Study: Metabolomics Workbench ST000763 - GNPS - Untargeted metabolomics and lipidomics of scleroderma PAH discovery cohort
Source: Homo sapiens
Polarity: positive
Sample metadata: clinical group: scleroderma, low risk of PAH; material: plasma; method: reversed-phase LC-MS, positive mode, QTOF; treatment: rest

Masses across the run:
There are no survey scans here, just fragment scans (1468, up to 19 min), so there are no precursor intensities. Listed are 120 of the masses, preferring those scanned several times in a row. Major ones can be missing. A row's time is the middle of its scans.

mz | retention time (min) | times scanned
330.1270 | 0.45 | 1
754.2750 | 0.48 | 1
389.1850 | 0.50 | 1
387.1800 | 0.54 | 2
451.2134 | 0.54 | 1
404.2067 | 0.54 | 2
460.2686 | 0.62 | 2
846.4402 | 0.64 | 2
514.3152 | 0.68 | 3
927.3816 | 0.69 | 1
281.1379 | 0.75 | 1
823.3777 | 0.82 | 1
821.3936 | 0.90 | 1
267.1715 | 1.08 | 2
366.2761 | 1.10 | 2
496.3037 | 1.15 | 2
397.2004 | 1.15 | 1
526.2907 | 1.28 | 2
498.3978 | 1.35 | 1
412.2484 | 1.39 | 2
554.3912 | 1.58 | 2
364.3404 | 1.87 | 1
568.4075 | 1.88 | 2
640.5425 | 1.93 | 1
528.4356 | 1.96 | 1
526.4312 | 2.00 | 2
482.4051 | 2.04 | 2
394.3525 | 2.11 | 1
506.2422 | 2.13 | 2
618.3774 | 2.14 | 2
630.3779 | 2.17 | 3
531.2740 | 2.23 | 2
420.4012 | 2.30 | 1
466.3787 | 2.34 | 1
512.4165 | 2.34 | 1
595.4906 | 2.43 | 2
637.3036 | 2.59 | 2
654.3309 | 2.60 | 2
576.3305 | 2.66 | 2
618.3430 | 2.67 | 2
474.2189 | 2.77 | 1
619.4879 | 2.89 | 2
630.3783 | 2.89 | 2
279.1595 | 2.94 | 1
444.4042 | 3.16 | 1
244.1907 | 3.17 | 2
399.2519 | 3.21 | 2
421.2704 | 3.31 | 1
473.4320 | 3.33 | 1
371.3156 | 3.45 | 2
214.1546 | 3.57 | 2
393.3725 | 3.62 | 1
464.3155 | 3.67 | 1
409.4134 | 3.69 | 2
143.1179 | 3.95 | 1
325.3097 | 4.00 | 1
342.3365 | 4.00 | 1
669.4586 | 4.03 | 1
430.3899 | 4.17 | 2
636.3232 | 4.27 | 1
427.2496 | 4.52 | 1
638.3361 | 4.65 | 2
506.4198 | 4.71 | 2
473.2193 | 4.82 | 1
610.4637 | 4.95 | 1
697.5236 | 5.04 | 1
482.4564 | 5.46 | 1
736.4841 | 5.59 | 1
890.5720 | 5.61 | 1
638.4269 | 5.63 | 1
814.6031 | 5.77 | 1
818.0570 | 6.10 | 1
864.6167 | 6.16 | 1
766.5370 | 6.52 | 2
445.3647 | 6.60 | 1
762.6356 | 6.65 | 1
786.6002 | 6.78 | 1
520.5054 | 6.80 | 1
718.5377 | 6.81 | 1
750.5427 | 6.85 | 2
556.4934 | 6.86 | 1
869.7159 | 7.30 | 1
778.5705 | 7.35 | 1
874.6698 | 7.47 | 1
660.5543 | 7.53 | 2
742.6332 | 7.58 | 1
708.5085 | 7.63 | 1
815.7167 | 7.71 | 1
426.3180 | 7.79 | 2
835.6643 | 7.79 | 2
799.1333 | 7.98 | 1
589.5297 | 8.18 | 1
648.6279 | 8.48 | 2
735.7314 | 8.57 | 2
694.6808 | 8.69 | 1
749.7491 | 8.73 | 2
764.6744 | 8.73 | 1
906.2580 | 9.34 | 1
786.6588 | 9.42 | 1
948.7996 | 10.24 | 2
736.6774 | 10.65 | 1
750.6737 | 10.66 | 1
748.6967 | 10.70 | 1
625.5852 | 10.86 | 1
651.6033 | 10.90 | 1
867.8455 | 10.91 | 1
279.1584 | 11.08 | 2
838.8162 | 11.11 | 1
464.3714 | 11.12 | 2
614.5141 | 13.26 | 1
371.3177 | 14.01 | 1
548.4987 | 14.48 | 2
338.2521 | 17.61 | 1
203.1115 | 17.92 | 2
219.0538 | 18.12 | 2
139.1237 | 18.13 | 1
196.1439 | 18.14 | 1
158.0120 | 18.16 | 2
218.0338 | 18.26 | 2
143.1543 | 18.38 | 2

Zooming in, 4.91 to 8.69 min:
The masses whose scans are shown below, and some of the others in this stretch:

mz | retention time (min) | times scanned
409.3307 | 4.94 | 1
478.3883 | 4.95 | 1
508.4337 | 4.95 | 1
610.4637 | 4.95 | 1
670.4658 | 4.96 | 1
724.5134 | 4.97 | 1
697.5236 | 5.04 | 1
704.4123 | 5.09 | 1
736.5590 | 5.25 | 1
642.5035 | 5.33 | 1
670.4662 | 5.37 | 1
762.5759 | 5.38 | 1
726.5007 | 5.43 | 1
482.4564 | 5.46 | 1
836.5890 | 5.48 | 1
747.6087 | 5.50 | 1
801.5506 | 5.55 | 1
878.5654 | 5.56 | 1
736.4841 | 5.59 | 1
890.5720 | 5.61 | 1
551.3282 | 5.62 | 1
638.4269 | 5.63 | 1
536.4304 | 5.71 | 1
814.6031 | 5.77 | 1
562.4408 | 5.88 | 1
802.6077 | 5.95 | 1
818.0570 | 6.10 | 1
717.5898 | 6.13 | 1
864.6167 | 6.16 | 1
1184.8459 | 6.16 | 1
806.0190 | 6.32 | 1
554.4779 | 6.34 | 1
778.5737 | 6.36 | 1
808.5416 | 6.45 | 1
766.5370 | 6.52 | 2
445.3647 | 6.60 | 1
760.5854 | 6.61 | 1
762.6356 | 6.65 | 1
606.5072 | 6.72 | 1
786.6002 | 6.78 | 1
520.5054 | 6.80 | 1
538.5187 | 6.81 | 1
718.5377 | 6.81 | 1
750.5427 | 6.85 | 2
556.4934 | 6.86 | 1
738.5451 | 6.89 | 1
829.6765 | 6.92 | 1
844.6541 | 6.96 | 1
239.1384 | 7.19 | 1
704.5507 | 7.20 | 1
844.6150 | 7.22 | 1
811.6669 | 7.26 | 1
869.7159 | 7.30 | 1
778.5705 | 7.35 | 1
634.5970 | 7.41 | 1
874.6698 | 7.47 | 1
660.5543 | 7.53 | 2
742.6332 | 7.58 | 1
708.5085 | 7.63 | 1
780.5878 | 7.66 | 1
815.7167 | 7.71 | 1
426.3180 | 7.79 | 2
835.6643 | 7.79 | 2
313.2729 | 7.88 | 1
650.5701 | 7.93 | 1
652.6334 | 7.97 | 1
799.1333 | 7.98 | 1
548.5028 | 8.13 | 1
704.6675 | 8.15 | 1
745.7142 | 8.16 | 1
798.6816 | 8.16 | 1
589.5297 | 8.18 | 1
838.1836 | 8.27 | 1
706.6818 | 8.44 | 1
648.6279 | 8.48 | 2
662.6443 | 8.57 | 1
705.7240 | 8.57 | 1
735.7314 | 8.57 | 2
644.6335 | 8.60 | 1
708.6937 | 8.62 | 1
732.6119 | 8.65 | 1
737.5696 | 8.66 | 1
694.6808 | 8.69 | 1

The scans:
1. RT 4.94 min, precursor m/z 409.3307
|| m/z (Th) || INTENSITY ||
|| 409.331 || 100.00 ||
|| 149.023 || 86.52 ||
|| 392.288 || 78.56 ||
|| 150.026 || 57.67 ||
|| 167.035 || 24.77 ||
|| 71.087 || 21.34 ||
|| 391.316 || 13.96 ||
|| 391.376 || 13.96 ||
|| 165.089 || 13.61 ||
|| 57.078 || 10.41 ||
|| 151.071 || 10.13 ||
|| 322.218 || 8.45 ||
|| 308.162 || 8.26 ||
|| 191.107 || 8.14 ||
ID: Tentative composition C25H45O4+. A better scan would help confirm this.

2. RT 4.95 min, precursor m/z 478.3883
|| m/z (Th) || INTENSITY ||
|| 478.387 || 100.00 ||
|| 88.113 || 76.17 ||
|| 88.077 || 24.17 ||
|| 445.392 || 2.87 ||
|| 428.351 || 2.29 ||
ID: Tentative composition C29H52NO4+.
Peaks:
478.387: C29H52NO4+ precursor
88.113: C5H14N+
88.077: C4H10NO+

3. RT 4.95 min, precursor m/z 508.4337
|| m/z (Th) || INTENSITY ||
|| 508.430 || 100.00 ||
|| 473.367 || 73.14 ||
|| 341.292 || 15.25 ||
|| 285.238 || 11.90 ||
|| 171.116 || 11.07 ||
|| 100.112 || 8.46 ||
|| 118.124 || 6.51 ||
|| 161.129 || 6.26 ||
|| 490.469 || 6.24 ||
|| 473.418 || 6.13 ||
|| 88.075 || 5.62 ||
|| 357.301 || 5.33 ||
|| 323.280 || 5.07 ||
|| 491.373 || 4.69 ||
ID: By mass alone: 118.124 C6H16NO+, 100.112 C6H14N+, 88.075 C4H10NO+.

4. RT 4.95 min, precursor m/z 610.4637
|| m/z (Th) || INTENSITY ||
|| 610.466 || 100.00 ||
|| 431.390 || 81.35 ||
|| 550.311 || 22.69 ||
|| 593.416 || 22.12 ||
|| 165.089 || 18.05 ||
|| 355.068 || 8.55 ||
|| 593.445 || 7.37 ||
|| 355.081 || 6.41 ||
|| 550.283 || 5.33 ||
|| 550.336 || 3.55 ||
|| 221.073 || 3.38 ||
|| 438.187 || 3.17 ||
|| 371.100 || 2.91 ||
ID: Likely formula C35H60O7 ([M+NH4]+, ion C35H64NO7+). A better scan would help confirm this.
Peaks:
610.466: C35H64NO7+ precursor
593.445: C35H61O7+ (NH3 lost)
431.390: C29H51O2+
Structure candidates for C35H60O7 [M+NH4]+, most likely first:
0.33 Cc1c(C)c2c(c(C)c1OC1OC(CO)C(O)C(O)C1O)CCC(C)(CCCC(C)CCCC(C)CCCC(C)C)O2
0.03 Cc1c(C)c2c(c(C)c1OC1OC(C(O)CO)C(O)C1O)CCC(C)(CCCC(C)CCCC(C)CCCC(C)C)O2
0.64 other

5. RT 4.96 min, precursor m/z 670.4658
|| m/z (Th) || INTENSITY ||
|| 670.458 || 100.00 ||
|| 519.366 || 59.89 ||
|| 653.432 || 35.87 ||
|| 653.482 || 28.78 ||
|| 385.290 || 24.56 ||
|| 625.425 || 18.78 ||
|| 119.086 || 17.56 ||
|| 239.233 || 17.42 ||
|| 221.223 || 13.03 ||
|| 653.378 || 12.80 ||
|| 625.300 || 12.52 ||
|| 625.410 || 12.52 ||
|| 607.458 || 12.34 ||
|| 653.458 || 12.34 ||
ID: Precursor loses C2H7N to 625.410. By mass alone: 119.086 C9H11+.

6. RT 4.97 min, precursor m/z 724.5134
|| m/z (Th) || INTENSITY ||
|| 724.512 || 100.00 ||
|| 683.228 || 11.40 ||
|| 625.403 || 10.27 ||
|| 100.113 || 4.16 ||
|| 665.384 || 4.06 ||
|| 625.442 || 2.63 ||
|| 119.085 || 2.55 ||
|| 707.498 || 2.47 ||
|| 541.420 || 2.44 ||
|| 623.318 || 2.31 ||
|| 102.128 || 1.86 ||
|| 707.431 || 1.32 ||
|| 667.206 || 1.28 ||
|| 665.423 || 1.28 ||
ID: By mass alone: 102.128 C6H16N+, 100.113 C6H14N+.

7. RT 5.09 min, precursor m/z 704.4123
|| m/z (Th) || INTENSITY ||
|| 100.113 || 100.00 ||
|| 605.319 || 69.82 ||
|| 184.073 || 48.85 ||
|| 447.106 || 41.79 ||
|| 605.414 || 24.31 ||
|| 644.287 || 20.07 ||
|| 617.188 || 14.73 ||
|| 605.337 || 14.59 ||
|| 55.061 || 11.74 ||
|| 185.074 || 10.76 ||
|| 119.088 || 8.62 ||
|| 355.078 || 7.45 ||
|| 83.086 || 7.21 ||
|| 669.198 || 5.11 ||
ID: By mass alone: 100.113 C6H14N+, 83.086 C6H11+.

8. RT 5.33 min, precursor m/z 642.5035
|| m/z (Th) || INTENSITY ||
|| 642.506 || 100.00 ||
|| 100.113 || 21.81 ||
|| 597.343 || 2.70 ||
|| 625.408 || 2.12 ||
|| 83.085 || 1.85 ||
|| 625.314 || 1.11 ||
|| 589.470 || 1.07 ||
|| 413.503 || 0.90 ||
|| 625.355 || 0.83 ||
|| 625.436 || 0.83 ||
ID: By mass alone: 100.113 C6H14N+, 83.085 C6H11+. Tentative formulas, best first: C47H64N+ 0.12.

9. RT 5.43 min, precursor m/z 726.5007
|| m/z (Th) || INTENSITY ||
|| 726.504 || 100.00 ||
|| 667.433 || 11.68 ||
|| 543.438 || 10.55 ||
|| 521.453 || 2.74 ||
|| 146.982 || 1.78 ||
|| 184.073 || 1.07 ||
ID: Lipid PC 30:1 (C38H74NO8P, [M+Na]+); chains and positions are not fixed.
Peaks:
726.504: C38H74NNaO8P+ precursor
667.433: C35H65NaO8P+ (C3H9N lost)
146.982: C2H5NaO4P+

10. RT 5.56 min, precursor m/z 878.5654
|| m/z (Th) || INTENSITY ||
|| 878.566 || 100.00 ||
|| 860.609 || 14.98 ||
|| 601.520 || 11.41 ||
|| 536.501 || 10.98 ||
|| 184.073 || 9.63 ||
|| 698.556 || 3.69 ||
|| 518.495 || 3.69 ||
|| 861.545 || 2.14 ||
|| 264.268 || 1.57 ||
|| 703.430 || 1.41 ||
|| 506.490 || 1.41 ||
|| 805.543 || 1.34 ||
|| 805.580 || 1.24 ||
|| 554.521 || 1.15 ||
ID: PC 44:12, C52H80NO8P, [M+H]+; phosphatidylcholine by its class-specific fragments.
Peaks:
878.566: C52H81NO8P+ precursor
861.545: C52H78O8P+ (NH3 lost)
703.430: C40H64O8P+
601.520: C39H69O4+
536.501: C34H66NO3+
518.495: C34H64NO2+
264.268: C18H34N+
184.073: C5H15NO4P+

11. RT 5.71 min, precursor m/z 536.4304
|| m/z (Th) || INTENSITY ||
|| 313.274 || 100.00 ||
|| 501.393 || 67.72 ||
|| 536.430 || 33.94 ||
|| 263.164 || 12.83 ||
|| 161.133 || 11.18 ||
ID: Tentative formulas, best first: C32H58NO5+ 0.84. Assuming C32H58NO5+: assigned product ions: 501.393 C32H53O4+, 313.274 C19H37O3+, 263.164 C16H23O3+, 161.133 C12H17+.

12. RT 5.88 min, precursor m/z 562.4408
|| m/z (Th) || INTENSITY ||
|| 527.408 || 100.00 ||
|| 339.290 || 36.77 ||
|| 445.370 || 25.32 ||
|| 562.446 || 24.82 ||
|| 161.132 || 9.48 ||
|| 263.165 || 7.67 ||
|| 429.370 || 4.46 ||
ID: Tentative composition C34H60NO5+. A better scan would help confirm this.
Peaks:
562.446: C34H60NO5+ precursor
527.408: C34H55O4+ (H2O + NH3 lost)
445.370: C29H49O3+
339.290: C21H39O3+
263.165: C16H23O3+
161.132: C12H17+

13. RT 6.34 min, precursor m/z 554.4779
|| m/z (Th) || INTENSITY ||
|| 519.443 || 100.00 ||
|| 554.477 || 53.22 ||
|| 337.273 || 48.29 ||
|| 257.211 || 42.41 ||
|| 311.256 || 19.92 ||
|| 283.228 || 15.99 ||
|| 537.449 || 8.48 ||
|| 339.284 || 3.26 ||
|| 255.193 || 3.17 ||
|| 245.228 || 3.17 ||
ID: Level 3: DG 12:0_18:2 | C33H60O5 | [M+NH4]+.
Peaks:
554.477: C33H64NO5+ precursor
519.443: C33H59O4+ (H2O + NH3 lost)
337.273: C21H37O3+
283.228: C17H31O3+
257.211: C15H29O3+

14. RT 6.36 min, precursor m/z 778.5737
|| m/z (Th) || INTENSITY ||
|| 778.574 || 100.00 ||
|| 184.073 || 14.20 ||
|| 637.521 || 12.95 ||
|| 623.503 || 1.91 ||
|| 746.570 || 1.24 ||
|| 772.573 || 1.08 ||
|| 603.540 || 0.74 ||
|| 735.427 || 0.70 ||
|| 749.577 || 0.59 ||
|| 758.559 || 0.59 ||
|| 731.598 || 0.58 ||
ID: Tentative composition C45H81NO7P+. This spectrum alone may not be enough to confirm it.
Peaks:
778.574: C45H81NO7P+ precursor
184.073: C5H15NO4P+

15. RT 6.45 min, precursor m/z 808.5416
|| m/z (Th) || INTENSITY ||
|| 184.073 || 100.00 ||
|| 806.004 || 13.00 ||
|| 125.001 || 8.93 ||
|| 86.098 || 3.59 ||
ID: Tentative composition C45H79NO9P+.
Peaks:
184.073: C5H15NO4P+
125.001: C2H6O4P+

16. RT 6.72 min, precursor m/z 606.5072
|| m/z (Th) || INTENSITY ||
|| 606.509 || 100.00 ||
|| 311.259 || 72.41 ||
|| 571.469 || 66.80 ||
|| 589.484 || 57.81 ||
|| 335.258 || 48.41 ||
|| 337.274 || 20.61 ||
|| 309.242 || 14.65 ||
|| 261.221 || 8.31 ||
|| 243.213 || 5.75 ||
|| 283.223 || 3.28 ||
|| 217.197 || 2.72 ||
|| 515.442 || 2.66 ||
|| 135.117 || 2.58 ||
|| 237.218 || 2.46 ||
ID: diacylglycerol; DG 16:1_18:3; C37H64O5; [M+NH4]+.
Peaks:
606.509: C37H68NO5+ precursor
589.484: C37H65O5+ (NH3 lost)
337.274: C21H37O3+
335.258: C21H35O3+
311.259: C19H35O3+
309.242: C19H33O3+
261.221: C18H29O+
243.213: C18H27+

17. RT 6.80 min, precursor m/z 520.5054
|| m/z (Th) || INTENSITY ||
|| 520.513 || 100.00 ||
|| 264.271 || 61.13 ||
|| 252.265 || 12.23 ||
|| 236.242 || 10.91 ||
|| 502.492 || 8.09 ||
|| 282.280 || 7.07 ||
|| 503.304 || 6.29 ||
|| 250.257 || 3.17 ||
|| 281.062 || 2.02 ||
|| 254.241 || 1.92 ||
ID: Composition C34H66NO2+; not identified further. Class: Sphingolipids.
Peaks:
520.513: C34H66NO2+ precursor
282.280: C18H36NO+
264.271: C18H34N+

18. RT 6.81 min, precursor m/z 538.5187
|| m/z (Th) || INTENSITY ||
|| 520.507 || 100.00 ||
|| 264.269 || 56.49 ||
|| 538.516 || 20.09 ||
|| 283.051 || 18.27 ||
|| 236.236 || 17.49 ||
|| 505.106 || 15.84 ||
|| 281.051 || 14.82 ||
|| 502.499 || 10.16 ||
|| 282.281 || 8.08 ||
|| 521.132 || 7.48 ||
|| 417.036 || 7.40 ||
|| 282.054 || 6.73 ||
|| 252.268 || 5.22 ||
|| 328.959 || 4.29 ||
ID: ceramide; Cer 34:1;O2; C34H67NO3; [M+H]+.
Peaks:
538.516: C34H68NO3+ precursor
520.507: C34H66NO2+ (H2O lost)
502.499: C34H64NO+ (2 H2O lost)
282.281: C18H36NO+
264.269: C18H34N+
252.268: C17H34N+
236.236: C16H30N+

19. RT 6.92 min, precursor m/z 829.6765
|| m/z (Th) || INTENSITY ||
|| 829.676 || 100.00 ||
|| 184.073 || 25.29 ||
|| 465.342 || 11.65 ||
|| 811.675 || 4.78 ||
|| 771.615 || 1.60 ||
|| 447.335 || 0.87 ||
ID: Likely formula C47H93N2O7P ([M+H]+, ion C47H94N2O7P+).
Peaks:
829.676: C47H94N2O7P+ precursor
811.675: C47H92N2O6P+ (H2O lost)
184.073: C5H15NO4P+

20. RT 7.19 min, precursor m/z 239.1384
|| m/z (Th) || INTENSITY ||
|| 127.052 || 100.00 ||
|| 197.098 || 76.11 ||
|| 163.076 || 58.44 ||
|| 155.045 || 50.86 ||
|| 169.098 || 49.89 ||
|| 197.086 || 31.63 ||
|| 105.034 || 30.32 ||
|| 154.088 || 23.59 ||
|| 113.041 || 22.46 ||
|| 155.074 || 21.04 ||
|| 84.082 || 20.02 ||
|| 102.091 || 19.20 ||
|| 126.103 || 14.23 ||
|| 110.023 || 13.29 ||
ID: No confident match or formula.

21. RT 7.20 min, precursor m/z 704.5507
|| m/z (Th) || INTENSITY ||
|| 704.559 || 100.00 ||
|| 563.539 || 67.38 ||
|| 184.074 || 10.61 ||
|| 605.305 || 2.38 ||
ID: Composition C39H79NO7P+; not identified further. Class: Glycerophospholipids.
Peaks:
704.559: C39H79NO7P+ precursor
563.539: C37H71O3+
184.074: C5H15NO4P+

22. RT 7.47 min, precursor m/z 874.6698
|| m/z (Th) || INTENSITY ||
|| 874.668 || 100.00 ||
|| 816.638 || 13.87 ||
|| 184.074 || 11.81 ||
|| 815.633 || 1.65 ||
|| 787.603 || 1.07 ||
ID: Tentative composition C52H93NO7P+. A better scan would help confirm this.
Peaks:
874.668: C52H93NO7P+ precursor
816.638: C50H89O6P+•
815.633: C50H88O6P+ (C2H5NO lost)
787.603: C48H84O6P+ (C4H9NO lost)
184.074: C5H15NO4P+

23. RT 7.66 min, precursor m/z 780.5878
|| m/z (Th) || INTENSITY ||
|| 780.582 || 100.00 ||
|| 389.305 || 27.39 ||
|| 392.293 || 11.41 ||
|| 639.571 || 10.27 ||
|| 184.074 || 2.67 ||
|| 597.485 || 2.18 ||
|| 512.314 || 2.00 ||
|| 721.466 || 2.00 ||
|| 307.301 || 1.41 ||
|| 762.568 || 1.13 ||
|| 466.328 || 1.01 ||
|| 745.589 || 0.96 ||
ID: Level 3: related to PE O-40:7, with +H4 (+4.0313 Da). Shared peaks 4, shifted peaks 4. Ion C45H83NO7P+, neutral C45H82NO7P. Treat the relationship as a lead only.
Peaks:
639.571: C43H75O3+
512.314: C27H47NO6P+
466.328: C23H49NO6P+
392.293: C20H43NO4P+
389.305: C25H41O3+
307.301: C21H39O+
184.074: C5H15NO4P+

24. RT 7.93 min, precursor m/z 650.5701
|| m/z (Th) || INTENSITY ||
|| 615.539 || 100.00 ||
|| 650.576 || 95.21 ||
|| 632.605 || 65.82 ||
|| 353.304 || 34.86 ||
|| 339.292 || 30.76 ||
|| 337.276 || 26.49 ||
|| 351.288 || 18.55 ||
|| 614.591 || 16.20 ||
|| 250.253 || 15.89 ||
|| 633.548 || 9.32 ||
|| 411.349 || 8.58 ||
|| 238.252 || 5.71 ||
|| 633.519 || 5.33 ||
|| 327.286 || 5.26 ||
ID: diacylglycerol; DG 37:3; C40H72O5; [M+NH4]+. Sum composition; the individual chains are not resolved.
Peaks:
650.576: C40H76NO5+ precursor
633.548: C40H73O5+ (NH3 lost)
615.539: C40H71O4+ (H2O + NH3 lost)
411.349: C25H47O4+
353.304: C22H41O3+
351.288: C22H39O3+
339.292: C21H39O3+
337.276: C21H37O3+
250.253: C17H32N+

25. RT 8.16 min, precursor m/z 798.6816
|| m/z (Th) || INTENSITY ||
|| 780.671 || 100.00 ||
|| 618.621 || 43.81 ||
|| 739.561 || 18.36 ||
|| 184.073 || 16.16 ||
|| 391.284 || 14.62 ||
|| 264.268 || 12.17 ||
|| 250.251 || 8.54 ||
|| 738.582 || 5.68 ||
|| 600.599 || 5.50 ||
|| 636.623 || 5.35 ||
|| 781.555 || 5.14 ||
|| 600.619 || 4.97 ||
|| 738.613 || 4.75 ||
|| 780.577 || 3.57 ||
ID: Likely formula C47H91NO8 ([M+H]+, ion C47H92NO8+).
Peaks:
780.671: C47H90NO7+ (H2O lost)
618.621: C41H80NO2+
391.284: C24H39O4+
264.268: C18H34N+

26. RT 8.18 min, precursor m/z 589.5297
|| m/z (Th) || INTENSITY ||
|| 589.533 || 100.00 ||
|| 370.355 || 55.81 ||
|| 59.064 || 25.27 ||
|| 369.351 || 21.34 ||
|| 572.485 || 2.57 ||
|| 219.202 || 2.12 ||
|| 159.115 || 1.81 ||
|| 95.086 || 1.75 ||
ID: Composition C37H69N2O3+; not identified further. This ion alone may not settle the call.

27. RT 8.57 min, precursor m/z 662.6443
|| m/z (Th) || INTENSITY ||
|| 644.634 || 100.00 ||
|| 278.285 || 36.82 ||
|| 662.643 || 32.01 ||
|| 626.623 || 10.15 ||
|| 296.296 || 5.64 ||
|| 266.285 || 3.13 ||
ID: Tentatively the lipid Cer 43:2;O2 (C43H83NO3, [M+H]+).
Peaks:
662.643: C43H84NO3+ precursor
644.634: C43H82NO2+ (H2O lost)
626.623: C43H80NO+ (2 H2O lost)
296.296: C19H38NO+
278.285: C19H36N+

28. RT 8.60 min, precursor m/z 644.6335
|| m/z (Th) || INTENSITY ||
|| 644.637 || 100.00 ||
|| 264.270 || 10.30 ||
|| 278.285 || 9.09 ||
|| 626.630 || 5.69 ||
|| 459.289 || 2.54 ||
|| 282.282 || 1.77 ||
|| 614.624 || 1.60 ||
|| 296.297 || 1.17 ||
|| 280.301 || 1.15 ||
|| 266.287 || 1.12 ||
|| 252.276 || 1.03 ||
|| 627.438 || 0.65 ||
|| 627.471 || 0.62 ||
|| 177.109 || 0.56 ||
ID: Comes out with scan 27, and the two masses fit one molecule, C43H83NO3, as [M+H]+ there and [M+H-H2O]+ here. That would make the ion C43H82NO2+.
Peaks:
644.637: C43H82NO2+ precursor
614.624: C42H80NO+ (CH2O lost)
296.297: C19H38NO+
282.282: C18H36NO+
280.301: C19H38N+
278.285: C19H36N+
264.270: C18H34N+

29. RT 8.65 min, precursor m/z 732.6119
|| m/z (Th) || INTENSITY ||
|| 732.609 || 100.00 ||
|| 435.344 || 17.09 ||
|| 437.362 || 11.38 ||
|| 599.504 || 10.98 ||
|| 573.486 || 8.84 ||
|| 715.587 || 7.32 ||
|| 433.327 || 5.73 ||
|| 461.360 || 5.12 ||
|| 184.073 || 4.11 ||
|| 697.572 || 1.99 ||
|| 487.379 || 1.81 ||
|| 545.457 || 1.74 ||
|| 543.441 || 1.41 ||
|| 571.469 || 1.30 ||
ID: Ion C43H83NNaO6+; neutral C43H83NO6, RDBE 3; structure open.
Peaks:
732.609: C43H83NNaO6+ precursor
715.587: C43H80NaO6+ (NH3 lost)
599.504: C37H68NaO4+
573.486: C35H66NaO4+
571.469: C35H64NaO4+
545.457: C33H62NaO4+
543.441: C33H60NaO4+
487.379: C29H52NaO4+
461.360: C27H50NaO4+
435.344: C25H48NaO4+
433.327: C25H46NaO4+

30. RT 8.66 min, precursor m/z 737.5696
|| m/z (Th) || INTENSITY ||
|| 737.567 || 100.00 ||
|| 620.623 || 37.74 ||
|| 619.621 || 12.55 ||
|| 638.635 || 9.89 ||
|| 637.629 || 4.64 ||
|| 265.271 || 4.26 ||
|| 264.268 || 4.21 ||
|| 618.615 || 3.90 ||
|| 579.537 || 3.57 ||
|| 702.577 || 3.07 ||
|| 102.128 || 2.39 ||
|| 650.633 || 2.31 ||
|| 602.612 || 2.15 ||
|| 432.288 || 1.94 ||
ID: Composition C45H78NaO6+; not identified further. This ion alone may not settle the call.

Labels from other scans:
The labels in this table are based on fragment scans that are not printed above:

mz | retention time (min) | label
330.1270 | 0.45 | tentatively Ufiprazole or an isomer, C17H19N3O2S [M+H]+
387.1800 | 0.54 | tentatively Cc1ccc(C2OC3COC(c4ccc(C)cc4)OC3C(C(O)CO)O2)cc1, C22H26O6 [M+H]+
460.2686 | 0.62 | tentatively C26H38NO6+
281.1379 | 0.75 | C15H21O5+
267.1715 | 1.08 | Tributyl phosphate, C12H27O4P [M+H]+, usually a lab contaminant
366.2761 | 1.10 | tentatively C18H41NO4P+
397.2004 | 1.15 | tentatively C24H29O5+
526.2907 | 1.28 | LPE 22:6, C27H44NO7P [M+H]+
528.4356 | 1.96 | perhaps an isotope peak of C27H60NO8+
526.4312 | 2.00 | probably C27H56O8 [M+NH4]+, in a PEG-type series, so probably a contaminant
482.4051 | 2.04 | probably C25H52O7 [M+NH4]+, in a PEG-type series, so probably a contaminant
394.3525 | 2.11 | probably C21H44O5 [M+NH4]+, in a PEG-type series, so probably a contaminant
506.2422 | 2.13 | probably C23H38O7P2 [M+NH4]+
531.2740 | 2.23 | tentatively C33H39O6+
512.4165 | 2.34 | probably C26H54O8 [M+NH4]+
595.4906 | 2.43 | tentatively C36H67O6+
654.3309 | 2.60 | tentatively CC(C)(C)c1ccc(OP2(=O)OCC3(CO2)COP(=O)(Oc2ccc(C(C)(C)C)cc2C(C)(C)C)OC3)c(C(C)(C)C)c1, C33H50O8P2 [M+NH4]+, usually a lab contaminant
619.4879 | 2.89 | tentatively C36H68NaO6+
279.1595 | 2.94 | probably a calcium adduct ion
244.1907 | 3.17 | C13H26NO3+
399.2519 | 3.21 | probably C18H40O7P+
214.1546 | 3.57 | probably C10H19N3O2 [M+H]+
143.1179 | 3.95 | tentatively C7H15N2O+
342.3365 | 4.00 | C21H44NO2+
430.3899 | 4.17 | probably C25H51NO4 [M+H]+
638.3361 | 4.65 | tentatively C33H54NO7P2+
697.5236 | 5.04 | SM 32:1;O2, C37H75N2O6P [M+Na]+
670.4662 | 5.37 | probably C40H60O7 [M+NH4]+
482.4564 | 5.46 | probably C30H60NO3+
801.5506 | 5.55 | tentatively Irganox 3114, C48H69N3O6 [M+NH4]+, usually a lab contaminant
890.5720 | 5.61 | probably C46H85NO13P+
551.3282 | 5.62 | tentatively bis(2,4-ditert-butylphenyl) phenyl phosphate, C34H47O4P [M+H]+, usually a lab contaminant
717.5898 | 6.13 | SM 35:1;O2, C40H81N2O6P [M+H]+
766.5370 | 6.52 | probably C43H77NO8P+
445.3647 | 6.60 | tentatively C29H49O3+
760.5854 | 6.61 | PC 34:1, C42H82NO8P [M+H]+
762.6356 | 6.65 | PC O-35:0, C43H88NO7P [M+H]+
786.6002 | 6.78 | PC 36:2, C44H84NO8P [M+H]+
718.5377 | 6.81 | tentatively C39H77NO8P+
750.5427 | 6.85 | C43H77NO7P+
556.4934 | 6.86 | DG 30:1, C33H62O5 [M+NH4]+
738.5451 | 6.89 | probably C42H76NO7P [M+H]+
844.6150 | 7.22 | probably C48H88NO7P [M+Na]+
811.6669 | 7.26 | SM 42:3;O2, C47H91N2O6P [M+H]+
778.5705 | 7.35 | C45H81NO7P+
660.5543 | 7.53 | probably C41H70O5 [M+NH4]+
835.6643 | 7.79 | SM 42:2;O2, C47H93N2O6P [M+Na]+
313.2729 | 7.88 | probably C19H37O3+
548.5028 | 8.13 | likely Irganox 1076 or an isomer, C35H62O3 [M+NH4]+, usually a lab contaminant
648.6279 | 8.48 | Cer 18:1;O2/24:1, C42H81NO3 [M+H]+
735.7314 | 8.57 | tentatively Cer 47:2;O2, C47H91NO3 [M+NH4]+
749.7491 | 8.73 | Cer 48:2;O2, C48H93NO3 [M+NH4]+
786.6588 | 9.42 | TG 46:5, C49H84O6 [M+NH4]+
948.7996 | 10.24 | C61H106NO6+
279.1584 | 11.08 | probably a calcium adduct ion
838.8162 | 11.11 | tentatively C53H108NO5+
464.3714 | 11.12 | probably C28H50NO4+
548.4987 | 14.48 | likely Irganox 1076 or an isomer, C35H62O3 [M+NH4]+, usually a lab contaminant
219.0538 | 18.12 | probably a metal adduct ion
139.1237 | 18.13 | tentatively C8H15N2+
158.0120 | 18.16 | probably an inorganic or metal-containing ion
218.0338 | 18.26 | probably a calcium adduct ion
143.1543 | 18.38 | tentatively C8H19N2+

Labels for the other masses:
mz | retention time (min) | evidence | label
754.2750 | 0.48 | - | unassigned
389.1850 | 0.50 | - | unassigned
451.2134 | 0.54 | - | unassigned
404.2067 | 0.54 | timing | probably [M+NH4]+ of the molecule that gives 387.1800 (C22H26O6)
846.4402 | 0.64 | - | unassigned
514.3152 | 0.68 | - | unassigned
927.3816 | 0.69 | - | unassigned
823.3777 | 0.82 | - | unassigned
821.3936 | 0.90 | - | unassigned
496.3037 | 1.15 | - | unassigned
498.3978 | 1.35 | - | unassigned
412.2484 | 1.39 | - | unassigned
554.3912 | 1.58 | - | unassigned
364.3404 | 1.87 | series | likely a PEG-type polymer or detergent, one of a series 44.026 Da apart in neutral mass
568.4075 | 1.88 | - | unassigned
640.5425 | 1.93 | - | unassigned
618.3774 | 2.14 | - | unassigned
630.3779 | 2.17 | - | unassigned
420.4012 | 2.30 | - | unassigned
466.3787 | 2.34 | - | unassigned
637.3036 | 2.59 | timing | probably [M+H]+ of the molecule that gives 654.3309 (C33H50O8P2), usually a lab contaminant
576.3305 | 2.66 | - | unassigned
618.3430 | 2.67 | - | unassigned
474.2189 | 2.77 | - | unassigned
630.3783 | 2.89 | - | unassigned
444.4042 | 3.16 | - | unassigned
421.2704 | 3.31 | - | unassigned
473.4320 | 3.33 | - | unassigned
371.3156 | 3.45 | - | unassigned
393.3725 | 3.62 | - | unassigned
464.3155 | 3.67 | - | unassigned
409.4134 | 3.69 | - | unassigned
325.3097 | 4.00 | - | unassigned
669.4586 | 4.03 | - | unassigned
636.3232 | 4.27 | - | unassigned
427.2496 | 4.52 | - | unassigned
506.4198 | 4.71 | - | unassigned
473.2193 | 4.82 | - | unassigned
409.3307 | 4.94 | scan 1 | tentatively C25H45O4+
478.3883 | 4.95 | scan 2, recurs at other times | tentatively C29H52NO4+ (perhaps background, or a peak's tail)
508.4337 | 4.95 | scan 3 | unassigned
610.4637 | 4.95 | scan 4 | probably C35H60O7 [M+NH4]+
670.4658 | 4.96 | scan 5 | unassigned
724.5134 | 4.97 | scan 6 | unassigned
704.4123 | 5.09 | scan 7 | unassigned
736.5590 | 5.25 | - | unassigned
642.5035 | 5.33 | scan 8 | unassigned
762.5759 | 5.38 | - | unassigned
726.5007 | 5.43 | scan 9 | PC 30:1, C38H74NO8P [M+Na]+
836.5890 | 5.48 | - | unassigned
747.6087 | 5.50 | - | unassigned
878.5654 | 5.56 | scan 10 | PC 44:12, C52H80NO8P [M+H]+
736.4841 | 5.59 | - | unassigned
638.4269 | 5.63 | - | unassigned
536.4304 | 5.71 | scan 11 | unassigned
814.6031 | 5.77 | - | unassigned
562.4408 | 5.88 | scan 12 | tentatively C34H60NO5+
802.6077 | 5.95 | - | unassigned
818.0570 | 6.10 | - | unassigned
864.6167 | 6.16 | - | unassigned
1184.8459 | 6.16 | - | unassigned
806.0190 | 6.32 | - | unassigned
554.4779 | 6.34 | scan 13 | DG 12:0_18:2, C33H60O5 [M+NH4]+
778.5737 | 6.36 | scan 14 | tentatively C45H81NO7P+
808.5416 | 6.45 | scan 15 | tentatively C45H79NO9P+
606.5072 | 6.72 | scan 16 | DG 16:1_18:3, C37H64O5 [M+NH4]+
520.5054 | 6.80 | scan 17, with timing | probably [M+H-H2O]+ of the molecule that gives 538.5187 (Cer 34:1;O2)
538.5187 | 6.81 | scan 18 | Cer 34:1;O2, C34H67NO3 [M+H]+
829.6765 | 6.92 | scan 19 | probably C47H93N2O7P [M+H]+
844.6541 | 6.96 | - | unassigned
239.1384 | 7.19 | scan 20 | unassigned
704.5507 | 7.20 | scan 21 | C39H79NO7P+
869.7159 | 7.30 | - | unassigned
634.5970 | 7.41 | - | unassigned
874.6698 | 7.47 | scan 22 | tentatively C52H93NO7P+
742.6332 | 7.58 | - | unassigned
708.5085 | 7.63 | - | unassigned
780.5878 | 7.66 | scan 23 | C45H83NO7P+
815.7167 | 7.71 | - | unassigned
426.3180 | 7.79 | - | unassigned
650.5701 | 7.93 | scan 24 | DG 37:3, C40H72O5 [M+NH4]+
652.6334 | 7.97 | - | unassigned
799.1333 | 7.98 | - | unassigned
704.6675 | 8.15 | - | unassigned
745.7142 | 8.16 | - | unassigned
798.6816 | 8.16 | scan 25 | probably C47H91NO8 [M+H]+
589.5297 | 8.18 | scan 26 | probably C37H69N2O3+
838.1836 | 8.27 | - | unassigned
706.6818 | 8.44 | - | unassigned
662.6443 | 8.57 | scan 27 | tentatively Cer 43:2;O2, C43H83NO3 [M+H]+
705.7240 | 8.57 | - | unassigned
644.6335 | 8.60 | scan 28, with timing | probably [M+H-H2O]+ of the molecule that gives 662.6443 (tentatively Cer 43:2;O2)
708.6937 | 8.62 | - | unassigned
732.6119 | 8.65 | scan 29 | C43H83NNaO6+
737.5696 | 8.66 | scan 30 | probably C45H78NaO6+
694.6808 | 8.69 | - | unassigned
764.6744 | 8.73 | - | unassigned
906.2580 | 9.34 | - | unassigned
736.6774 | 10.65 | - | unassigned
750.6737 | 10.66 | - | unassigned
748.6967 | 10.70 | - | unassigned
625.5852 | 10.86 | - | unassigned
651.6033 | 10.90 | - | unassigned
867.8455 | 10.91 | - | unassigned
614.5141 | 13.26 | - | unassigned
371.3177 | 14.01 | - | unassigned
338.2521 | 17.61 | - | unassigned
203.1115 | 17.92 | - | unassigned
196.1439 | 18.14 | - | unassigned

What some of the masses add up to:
- At 0.54 min, 2 masses probably come from one molecule, tentatively Cc1ccc(C2OC3COC(c4ccc(C)cc4)OC3C(C(O)CO)O2)cc1 (C22H26O6): 387.1800 [M+H]+ and 404.2067 [M+NH4]+.
- At 2.60 min, 2 masses probably come from one molecule, tentatively CC(C)(C)c1ccc(OP2(=O)OCC3(CO2)COP(=O)(Oc2ccc(C(C)(C)C)cc2C(C)(C)C)OC3)c(C(C)(C)C)c1 (C33H50O8P2), usually a lab contaminant: 654.3309 [M+NH4]+ and 637.3036 [M+H]+.
- At 6.81 min, 2 masses probably come from one molecule, Cer 34:1;O2 (C34H67NO3): 538.5187 [M+H]+ and 520.5054 [M+H-H2O]+.
- At 8.57 min, 2 masses probably come from one molecule, tentatively Cer 43:2;O2 (C43H83NO3): 662.6443 [M+H]+ and 644.6335 [M+H-H2O]+.